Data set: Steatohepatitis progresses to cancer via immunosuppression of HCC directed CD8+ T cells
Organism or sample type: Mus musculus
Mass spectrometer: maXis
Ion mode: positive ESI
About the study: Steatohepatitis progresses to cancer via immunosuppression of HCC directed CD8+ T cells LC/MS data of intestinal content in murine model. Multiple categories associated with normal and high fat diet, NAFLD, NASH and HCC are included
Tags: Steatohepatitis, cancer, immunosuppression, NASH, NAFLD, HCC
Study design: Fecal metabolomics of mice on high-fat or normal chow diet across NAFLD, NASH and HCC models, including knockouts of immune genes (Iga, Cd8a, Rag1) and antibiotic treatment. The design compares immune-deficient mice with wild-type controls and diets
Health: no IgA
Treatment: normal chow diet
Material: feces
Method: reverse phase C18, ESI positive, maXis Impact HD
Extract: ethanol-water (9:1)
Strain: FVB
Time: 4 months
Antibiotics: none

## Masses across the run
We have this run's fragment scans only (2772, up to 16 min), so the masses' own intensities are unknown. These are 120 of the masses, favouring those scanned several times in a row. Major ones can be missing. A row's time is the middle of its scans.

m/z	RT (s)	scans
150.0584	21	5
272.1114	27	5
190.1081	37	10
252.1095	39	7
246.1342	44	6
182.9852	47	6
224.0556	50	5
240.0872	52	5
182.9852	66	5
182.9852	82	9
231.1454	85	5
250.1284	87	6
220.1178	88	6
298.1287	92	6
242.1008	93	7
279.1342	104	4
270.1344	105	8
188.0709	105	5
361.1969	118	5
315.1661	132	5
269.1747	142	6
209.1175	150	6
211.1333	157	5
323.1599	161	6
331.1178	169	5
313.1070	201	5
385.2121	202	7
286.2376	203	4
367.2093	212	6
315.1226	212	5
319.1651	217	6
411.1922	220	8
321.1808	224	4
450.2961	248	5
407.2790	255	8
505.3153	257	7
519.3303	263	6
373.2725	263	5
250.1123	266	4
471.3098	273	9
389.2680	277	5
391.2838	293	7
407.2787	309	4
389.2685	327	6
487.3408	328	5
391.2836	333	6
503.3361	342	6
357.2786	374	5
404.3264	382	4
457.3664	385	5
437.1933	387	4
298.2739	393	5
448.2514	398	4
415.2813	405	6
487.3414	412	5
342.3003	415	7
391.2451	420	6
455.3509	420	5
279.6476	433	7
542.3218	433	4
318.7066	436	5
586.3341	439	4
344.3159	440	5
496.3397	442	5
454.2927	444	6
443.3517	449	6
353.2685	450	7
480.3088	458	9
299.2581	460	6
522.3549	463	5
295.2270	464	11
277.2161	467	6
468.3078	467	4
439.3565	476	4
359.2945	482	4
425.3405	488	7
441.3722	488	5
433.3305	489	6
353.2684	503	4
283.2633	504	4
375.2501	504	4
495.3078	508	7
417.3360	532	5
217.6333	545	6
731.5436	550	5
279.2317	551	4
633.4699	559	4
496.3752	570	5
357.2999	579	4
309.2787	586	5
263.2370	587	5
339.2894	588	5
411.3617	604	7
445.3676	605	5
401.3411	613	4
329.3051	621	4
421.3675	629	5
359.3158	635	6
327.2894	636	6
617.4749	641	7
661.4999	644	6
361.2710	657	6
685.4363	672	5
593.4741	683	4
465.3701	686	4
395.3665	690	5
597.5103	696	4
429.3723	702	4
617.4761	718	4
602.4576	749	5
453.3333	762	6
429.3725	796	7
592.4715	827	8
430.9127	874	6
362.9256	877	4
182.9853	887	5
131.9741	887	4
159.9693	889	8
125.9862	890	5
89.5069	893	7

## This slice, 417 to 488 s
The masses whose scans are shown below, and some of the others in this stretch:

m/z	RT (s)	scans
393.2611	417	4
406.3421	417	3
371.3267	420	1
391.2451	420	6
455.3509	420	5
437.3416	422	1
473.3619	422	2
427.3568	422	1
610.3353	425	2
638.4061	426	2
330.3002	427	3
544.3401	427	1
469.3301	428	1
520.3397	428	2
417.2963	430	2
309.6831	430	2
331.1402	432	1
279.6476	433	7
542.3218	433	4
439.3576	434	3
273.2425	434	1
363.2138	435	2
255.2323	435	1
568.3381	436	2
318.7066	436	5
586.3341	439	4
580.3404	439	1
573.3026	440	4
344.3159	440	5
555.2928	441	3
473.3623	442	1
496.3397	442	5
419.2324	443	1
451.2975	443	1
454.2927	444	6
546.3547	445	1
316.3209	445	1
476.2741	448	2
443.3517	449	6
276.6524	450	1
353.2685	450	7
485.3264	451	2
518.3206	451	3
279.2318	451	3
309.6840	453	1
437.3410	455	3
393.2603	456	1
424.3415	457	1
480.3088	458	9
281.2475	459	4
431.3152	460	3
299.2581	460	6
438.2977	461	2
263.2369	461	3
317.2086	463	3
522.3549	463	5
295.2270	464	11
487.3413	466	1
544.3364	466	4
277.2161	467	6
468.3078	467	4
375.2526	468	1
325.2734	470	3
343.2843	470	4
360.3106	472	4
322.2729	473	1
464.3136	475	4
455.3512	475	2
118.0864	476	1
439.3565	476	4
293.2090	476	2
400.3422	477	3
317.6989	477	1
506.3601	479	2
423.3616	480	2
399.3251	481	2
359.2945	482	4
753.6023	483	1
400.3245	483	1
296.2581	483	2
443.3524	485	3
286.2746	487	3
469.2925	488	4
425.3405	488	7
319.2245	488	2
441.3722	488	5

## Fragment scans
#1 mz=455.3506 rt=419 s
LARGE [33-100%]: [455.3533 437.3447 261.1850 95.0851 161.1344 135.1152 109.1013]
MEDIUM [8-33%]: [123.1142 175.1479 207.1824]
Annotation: Composition C30H47O3+; not identified further. A better scan would help confirm this.

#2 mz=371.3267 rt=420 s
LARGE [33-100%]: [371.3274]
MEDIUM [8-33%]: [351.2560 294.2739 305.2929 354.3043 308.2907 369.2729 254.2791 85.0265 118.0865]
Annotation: Assigned ions: 305.2929 C20H37N2+, 118.0865 C5H12NO2+. Best ion formula, uncertain: C21H43N2O3+.

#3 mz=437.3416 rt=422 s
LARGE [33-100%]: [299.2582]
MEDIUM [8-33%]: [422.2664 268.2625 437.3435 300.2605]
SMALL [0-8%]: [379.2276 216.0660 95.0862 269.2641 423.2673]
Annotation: Best ion formula, uncertain: C30H45O2+. This ion alone may not settle the call. Some main peaks are unassigned, so the spectrum may be mixed.

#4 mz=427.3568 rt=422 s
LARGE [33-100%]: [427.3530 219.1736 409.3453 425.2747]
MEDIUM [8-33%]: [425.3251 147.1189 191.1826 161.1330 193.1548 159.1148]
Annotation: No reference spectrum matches. Formula: undetermined. Precursor loses H2O to 409.3453. Small ions: 161.1330 C12H17+.

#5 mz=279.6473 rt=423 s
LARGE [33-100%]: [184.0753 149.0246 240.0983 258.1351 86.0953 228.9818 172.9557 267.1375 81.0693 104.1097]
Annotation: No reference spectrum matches. Formula: undetermined.

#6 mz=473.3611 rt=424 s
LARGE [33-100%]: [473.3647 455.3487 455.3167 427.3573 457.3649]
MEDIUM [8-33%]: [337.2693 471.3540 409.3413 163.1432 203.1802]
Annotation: Assigned product ions: 455.3487 C30H47O3+, 427.3573 C29H47O2+, 203.1802 C15H23+. Composition C30H49O4+; not identified further.

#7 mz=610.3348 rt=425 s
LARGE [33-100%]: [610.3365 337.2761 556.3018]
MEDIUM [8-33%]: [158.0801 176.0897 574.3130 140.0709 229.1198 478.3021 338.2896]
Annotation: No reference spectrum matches. Formula: undetermined. Precursor loses 2 H2O to 574.3130, 3 H2O to 556.3018. Small ions: 140.0709 C7H10NO2+.

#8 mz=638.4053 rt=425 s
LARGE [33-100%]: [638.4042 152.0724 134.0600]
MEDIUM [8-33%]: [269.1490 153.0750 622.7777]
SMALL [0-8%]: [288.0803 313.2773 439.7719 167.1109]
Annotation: Best ion formula, uncertain: C38H56NO7+.

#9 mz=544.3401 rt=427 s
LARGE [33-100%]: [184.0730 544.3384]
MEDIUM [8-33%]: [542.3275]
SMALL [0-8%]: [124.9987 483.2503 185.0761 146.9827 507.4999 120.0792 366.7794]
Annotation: Fragments: 184.0730 C5H15NO4P+, 124.9987 C2H6O4P+. Ion C28H51NO7P+, likely [M+H]+ of C28H50NO7P; structure open. Estimated probability 0.82. Class: Glycerophospholipids.

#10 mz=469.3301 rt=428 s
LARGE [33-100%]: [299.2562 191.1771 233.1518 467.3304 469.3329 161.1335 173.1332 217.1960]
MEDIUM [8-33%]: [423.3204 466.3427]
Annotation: Assigned product ions: 299.2562 C18H35O3+, 233.1518 C15H21O2+, 217.1960 C16H25+, 173.1332 C13H17+. Best ion formula, uncertain: C30H45O4+.

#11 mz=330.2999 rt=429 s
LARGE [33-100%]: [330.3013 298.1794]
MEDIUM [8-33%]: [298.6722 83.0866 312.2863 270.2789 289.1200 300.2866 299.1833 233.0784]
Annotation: Best ion formula, uncertain: C19H40NO3+. Some main peaks are unassigned, so the spectrum may be mixed.

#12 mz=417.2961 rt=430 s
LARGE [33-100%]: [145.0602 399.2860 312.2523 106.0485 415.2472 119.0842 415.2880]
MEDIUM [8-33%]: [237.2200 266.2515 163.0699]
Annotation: Assigned product ions: 399.2860 C21H39N2O5+, 312.2523 C18H34NO3+, 237.2200 C16H29O+, 145.0602 C5H9N2O3+. Best ion formula, uncertain: C21H41N2O6+.

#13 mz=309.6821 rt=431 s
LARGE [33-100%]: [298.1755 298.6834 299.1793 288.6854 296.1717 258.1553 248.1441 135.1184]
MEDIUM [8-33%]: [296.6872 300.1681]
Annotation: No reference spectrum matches. Formula: undetermined.

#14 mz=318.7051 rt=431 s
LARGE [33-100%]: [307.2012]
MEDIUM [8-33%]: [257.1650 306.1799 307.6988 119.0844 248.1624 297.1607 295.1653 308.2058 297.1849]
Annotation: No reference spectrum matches. Formula: undetermined.

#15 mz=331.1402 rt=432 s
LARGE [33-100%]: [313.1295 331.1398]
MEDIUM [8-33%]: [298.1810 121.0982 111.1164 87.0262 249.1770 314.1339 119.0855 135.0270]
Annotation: Assigned product ions: 313.1295 C16H17N4O3+, 111.1164 C8H15+. Best ion formula, uncertain: C16H19N4O4+.

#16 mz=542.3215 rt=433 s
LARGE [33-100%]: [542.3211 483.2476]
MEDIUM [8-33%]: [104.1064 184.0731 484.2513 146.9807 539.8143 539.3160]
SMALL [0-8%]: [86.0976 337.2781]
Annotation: Peaks explained: 483.2476 C23H41NaO7P+, 146.9807 C2H5NaO4P+, 104.1064 C5H14NO+. Ion C26H50NNaO7P+, likely [M+Na]+ of C26H50NO7P; structure open. Estimated probability 0.96. Class: Glycerophospholipids.

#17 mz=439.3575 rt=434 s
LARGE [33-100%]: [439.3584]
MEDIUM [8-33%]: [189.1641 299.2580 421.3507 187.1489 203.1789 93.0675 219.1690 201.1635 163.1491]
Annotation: Composition C30H47O2+; not identified further.

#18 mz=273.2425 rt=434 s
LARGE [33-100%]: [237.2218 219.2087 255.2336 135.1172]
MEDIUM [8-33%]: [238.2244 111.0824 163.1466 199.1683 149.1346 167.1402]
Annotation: Assigned ions: 237.2218 C16H29O+, 199.1683 C12H23O2+, 135.1172 C10H15+. Composition C16H33O3+; not identified further.

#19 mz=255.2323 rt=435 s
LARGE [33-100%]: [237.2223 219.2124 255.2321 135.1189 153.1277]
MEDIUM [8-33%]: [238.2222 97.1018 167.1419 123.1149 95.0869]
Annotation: Fragment formulas: 167.1419 C11H19O+, 153.1277 C10H17O+, 97.1018 C7H13+. Composition C16H31O2+; not identified further.

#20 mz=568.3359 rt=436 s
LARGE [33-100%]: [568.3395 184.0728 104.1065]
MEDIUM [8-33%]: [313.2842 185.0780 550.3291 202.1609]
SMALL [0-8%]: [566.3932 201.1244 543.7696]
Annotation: Composition C30H51NO7P+; not identified further. A better scan would help confirm this.

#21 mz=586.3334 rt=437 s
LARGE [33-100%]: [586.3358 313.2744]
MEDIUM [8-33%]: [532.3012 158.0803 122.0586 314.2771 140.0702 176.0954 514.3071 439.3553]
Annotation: Ion C26H53NO11P+, likely [M+H]+ of C26H52NO11P; structure open. A better scan would help confirm this. Estimated probability 0.74.

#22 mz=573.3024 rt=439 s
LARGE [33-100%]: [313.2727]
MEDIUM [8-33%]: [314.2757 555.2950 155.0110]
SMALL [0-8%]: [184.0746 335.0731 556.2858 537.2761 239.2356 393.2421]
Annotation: A weak lead: LPI 16:0, C25H49O12P, [M+H]+. A better scan would help confirm this. Estimated probability 0.63.

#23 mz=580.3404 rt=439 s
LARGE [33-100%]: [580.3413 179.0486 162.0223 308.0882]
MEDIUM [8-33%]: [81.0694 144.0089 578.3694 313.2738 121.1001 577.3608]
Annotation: Assigned ions: 308.0882 C13H14N3O6+, 162.0223 C5H8NO3S+, 81.0694 C6H9+. Best ion formula, uncertain: C30H50N3O6S+. Estimated probability 0.62.
Chance of each structure for C30H49N3O6S [M+H]+: CC(C)=CCCC(C)=CCCC(C)=CCCC(C)=CCNC(CCC(=O)NC(CS)C(=O)NCC(=O)O)C(=O)O 0.38 | CC(C)=CCCC(C)=CCCC(C)=CCCC(C)=CCSCC(NC(=O)CCC(N)C(=O)O)C(=O)NCC(=O)O 0.17 | none of these 0.45

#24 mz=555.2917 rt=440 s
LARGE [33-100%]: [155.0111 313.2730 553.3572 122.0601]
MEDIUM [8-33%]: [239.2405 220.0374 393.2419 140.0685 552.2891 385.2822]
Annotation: Best ion formula, uncertain: C25H48O11P+. A better scan would help confirm this.

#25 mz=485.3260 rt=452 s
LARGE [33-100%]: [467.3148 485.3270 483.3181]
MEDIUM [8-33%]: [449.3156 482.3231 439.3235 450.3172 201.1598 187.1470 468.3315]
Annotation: Assigned product ions: 467.3148 C30H43O4+, 187.1470 C14H19+. Composition C30H45O5+; not identified further.

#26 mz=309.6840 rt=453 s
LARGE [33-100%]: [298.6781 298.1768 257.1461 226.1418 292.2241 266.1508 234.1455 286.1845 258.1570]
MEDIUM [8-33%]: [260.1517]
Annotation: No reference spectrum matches. Formula: undetermined.

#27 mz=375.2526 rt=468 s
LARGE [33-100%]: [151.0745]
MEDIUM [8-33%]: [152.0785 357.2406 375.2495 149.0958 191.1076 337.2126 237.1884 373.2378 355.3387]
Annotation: Fragment formulas: 357.2406 C23H33O3+, 151.0745 C9H11O2+. Composition C23H35O4+; not identified further. Estimated probability 0.99.

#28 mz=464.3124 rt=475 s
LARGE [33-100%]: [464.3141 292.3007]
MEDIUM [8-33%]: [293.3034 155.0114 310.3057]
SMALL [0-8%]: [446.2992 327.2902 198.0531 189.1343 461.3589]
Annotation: A weak lead: LPE O-18:2, C23H46NO6P, [M+H]+. A better scan would help confirm this. Estimated probability 0.69.

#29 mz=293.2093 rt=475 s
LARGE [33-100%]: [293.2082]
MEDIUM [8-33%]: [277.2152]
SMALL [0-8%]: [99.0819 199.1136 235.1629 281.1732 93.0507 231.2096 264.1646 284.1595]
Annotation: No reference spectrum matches. Formula: undetermined.

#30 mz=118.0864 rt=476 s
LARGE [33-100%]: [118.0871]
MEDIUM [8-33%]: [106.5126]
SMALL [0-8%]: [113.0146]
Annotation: Best ion formula, uncertain: C5H12NO2+. A better scan would help confirm this.

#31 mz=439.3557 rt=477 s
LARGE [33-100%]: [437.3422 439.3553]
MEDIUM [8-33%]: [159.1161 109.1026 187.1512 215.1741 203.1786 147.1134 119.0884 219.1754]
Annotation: Assigned product ions: 203.1786 C15H23+, 159.1161 C12H15+. Composition C30H47O2+; not identified further.

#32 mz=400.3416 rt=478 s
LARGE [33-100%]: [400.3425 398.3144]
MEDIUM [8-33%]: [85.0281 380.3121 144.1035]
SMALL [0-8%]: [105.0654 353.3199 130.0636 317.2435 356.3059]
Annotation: Best ion formula, uncertain: C23H46NO4+.

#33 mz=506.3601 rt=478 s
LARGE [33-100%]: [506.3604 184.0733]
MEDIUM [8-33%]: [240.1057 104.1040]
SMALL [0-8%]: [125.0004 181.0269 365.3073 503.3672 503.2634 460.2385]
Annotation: Peaks explained: 184.0733 C5H15NO4P+, 125.0004 C2H6O4P+. Composition C26H53NO6P+; not identified further. Estimated probability 1.00. Class: Glycerophospholipids.

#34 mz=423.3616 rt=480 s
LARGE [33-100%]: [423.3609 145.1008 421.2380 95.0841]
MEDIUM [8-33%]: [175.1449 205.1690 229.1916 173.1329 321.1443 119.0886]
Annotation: Assigned ions: 173.1329 C13H17+, 145.1008 C11H13+. Best ion formula, uncertain: C30H47O+. Some main peaks are unassigned, so the spectrum may be mixed.

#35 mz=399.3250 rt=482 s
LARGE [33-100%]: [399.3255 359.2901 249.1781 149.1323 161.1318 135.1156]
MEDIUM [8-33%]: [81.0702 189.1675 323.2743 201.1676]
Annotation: Fragments: 161.1318 C12H17+, 149.1323 C11H17+, 81.0702 C6H9+. Best ion formula, uncertain: C27H43O2+.

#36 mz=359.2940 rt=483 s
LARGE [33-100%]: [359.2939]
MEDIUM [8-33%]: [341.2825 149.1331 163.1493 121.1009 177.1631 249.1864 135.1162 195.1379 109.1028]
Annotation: Composition C24H39O2+; not identified further. A better scan would help confirm this.

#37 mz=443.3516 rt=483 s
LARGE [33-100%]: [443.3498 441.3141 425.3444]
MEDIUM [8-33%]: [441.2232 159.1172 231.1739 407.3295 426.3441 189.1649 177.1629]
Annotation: Composition C29H47O3+; not identified further. A better scan would help confirm this.

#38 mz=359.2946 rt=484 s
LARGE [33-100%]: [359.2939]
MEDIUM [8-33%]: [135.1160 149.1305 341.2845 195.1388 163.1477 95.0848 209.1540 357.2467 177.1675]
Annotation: Assigned product ions: 341.2845 C24H37O+, 163.1477 C12H19+, 135.1160 C10H15+, 95.0848 C7H11+. Tentatively Lithocholic acid, CC(CCC(=O)O)C1CCC2C3CCC4CC(O)CCC4(C)C3CCC12C (C24H40O3, [M+H-H2O]+). Estimated probability 0.51. Class: Steroids and steroid derivatives.
Chance of each structure for C24H40O3 [M+H-H2O]+: Lithocholic acid, CC(CCC(=O)O)C1CCC2C3CCC4CC(O)CCC4(C)C3CCC12C 0.51 | CC(CCC(=O)O)C1CCC2C3CCC4(O)CCCCC4(C)C3CCC12C 0.04 | CC(CCC(=O)O)C1CCC2C3CCC4CCCC(O)C4(C)C3CCC12C 0.04 | none of these 0.41

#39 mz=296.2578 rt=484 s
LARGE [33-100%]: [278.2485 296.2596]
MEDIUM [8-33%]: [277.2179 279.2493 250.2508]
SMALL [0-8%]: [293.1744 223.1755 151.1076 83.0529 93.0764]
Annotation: Composition C18H34NO2+; not identified further. Estimated probability 0.99.

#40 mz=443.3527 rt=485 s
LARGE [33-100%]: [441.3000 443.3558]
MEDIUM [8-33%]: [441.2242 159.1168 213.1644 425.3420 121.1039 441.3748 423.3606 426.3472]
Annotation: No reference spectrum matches. Formula: undetermined. Precursor loses H2O to 425.3420. Small ions: 159.1168 C12H15+.

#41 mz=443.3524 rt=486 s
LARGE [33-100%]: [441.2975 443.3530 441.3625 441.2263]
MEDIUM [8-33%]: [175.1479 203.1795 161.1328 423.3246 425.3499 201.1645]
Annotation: Peaks explained: 203.1795 C15H23+, 201.1645 C15H21+, 175.1479 C13H19+, 161.1328 C12H17+. Best ion formula, uncertain: C29H47O3+.

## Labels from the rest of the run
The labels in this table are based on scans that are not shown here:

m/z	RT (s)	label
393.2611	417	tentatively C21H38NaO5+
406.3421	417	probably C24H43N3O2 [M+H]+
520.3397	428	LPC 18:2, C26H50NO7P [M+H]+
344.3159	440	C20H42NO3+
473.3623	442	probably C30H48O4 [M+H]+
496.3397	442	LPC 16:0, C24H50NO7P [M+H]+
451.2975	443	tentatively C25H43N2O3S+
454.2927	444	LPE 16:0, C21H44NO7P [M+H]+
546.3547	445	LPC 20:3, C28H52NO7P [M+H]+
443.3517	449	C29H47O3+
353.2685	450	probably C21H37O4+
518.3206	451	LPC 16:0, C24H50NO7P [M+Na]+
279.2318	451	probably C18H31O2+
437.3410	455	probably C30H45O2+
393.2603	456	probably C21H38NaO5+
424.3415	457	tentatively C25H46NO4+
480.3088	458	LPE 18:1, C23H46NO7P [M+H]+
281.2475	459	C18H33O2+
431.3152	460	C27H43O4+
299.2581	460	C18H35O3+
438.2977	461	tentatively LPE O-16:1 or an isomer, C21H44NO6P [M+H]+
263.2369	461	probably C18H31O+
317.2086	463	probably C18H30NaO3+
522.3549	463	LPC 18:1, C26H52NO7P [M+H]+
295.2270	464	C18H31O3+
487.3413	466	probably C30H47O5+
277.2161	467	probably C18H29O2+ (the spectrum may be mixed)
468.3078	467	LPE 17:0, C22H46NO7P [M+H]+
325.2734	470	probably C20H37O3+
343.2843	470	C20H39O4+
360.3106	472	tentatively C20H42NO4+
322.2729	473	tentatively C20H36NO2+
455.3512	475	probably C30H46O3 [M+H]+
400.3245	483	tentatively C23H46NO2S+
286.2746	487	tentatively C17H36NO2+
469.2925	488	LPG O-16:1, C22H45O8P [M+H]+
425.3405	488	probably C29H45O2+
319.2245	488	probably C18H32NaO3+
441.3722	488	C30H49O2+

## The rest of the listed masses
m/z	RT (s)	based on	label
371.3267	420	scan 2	tentatively C21H43N2O3+
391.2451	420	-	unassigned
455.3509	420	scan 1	probably C30H47O3+
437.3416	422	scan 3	tentatively C30H45O2+ (the spectrum may be mixed)
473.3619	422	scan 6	probably C30H49O4+
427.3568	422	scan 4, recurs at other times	unassigned (perhaps background, or a peak's tail)
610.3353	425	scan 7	unassigned
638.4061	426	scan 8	tentatively C38H56NO7+
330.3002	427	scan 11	tentatively C19H40NO3+ (the spectrum may be mixed)
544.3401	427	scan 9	probably C28H50NO7P [M+H]+
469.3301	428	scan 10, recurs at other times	tentatively C30H45O4+ (perhaps background, or a peak's tail)
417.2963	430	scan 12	tentatively C21H41N2O6+
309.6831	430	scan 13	unassigned
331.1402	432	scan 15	tentatively C16H19N4O4+
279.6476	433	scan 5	unassigned
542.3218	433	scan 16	probably C26H50NO7P [M+Na]+
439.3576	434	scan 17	probably C30H47O2+
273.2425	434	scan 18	probably C16H33O3+
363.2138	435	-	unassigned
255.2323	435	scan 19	probably C16H31O2+
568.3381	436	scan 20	probably C30H51NO7P+
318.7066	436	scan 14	unassigned
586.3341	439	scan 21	probably C26H52NO11P [M+H]+
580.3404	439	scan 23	tentatively C30H50N3O6S+
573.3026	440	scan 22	tentatively LPI 16:0, C25H49O12P [M+H]+
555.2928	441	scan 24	tentatively C25H48O11P+
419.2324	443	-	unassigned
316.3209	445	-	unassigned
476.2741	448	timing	probably [M+Na]+ of the molecule that gives 454.2927 (LPE 16:0)
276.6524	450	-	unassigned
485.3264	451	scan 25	probably C30H45O5+
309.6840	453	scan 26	unassigned
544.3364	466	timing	probably [M+Na]+ of the molecule that gives 522.3549 (LPC 18:1)
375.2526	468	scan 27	C23H35O4+
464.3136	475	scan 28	tentatively LPE O-18:2, C23H46NO6P [M+H]+
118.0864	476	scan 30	tentatively C5H12NO2+
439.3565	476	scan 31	probably C30H47O2+
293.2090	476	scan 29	unassigned
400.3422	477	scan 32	tentatively C23H46NO4+
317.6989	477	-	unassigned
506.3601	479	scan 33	C26H53NO6P+
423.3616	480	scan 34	tentatively C30H47O+ (the spectrum may be mixed)
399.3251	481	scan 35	tentatively C27H43O2+
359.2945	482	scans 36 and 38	tentatively Lithocholic acid, C24H40O3 [M+H-H2O]+
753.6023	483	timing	probably [2M+H]+ of the molecule that gives 359.2945 (tentatively Lithocholic acid)
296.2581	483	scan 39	C18H34NO2+
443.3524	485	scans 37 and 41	probably C29H47O3+

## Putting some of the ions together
- At 444 s, 2 masses probably come from one molecule, LPE 16:0 (C21H44NO7P): 454.2927 [M+H]+ and 476.2741 [M+Na]+.
- At 463 s, 2 masses probably come from one molecule, LPC 18:1 (C26H52NO7P): 522.3549 [M+H]+ and 544.3364 [M+Na]+.
- At 482 s, 2 masses probably come from one molecule, tentatively Lithocholic acid (C24H40O3): 359.2945 [M+H-H2O]+ and 753.6023 [2M+H]+.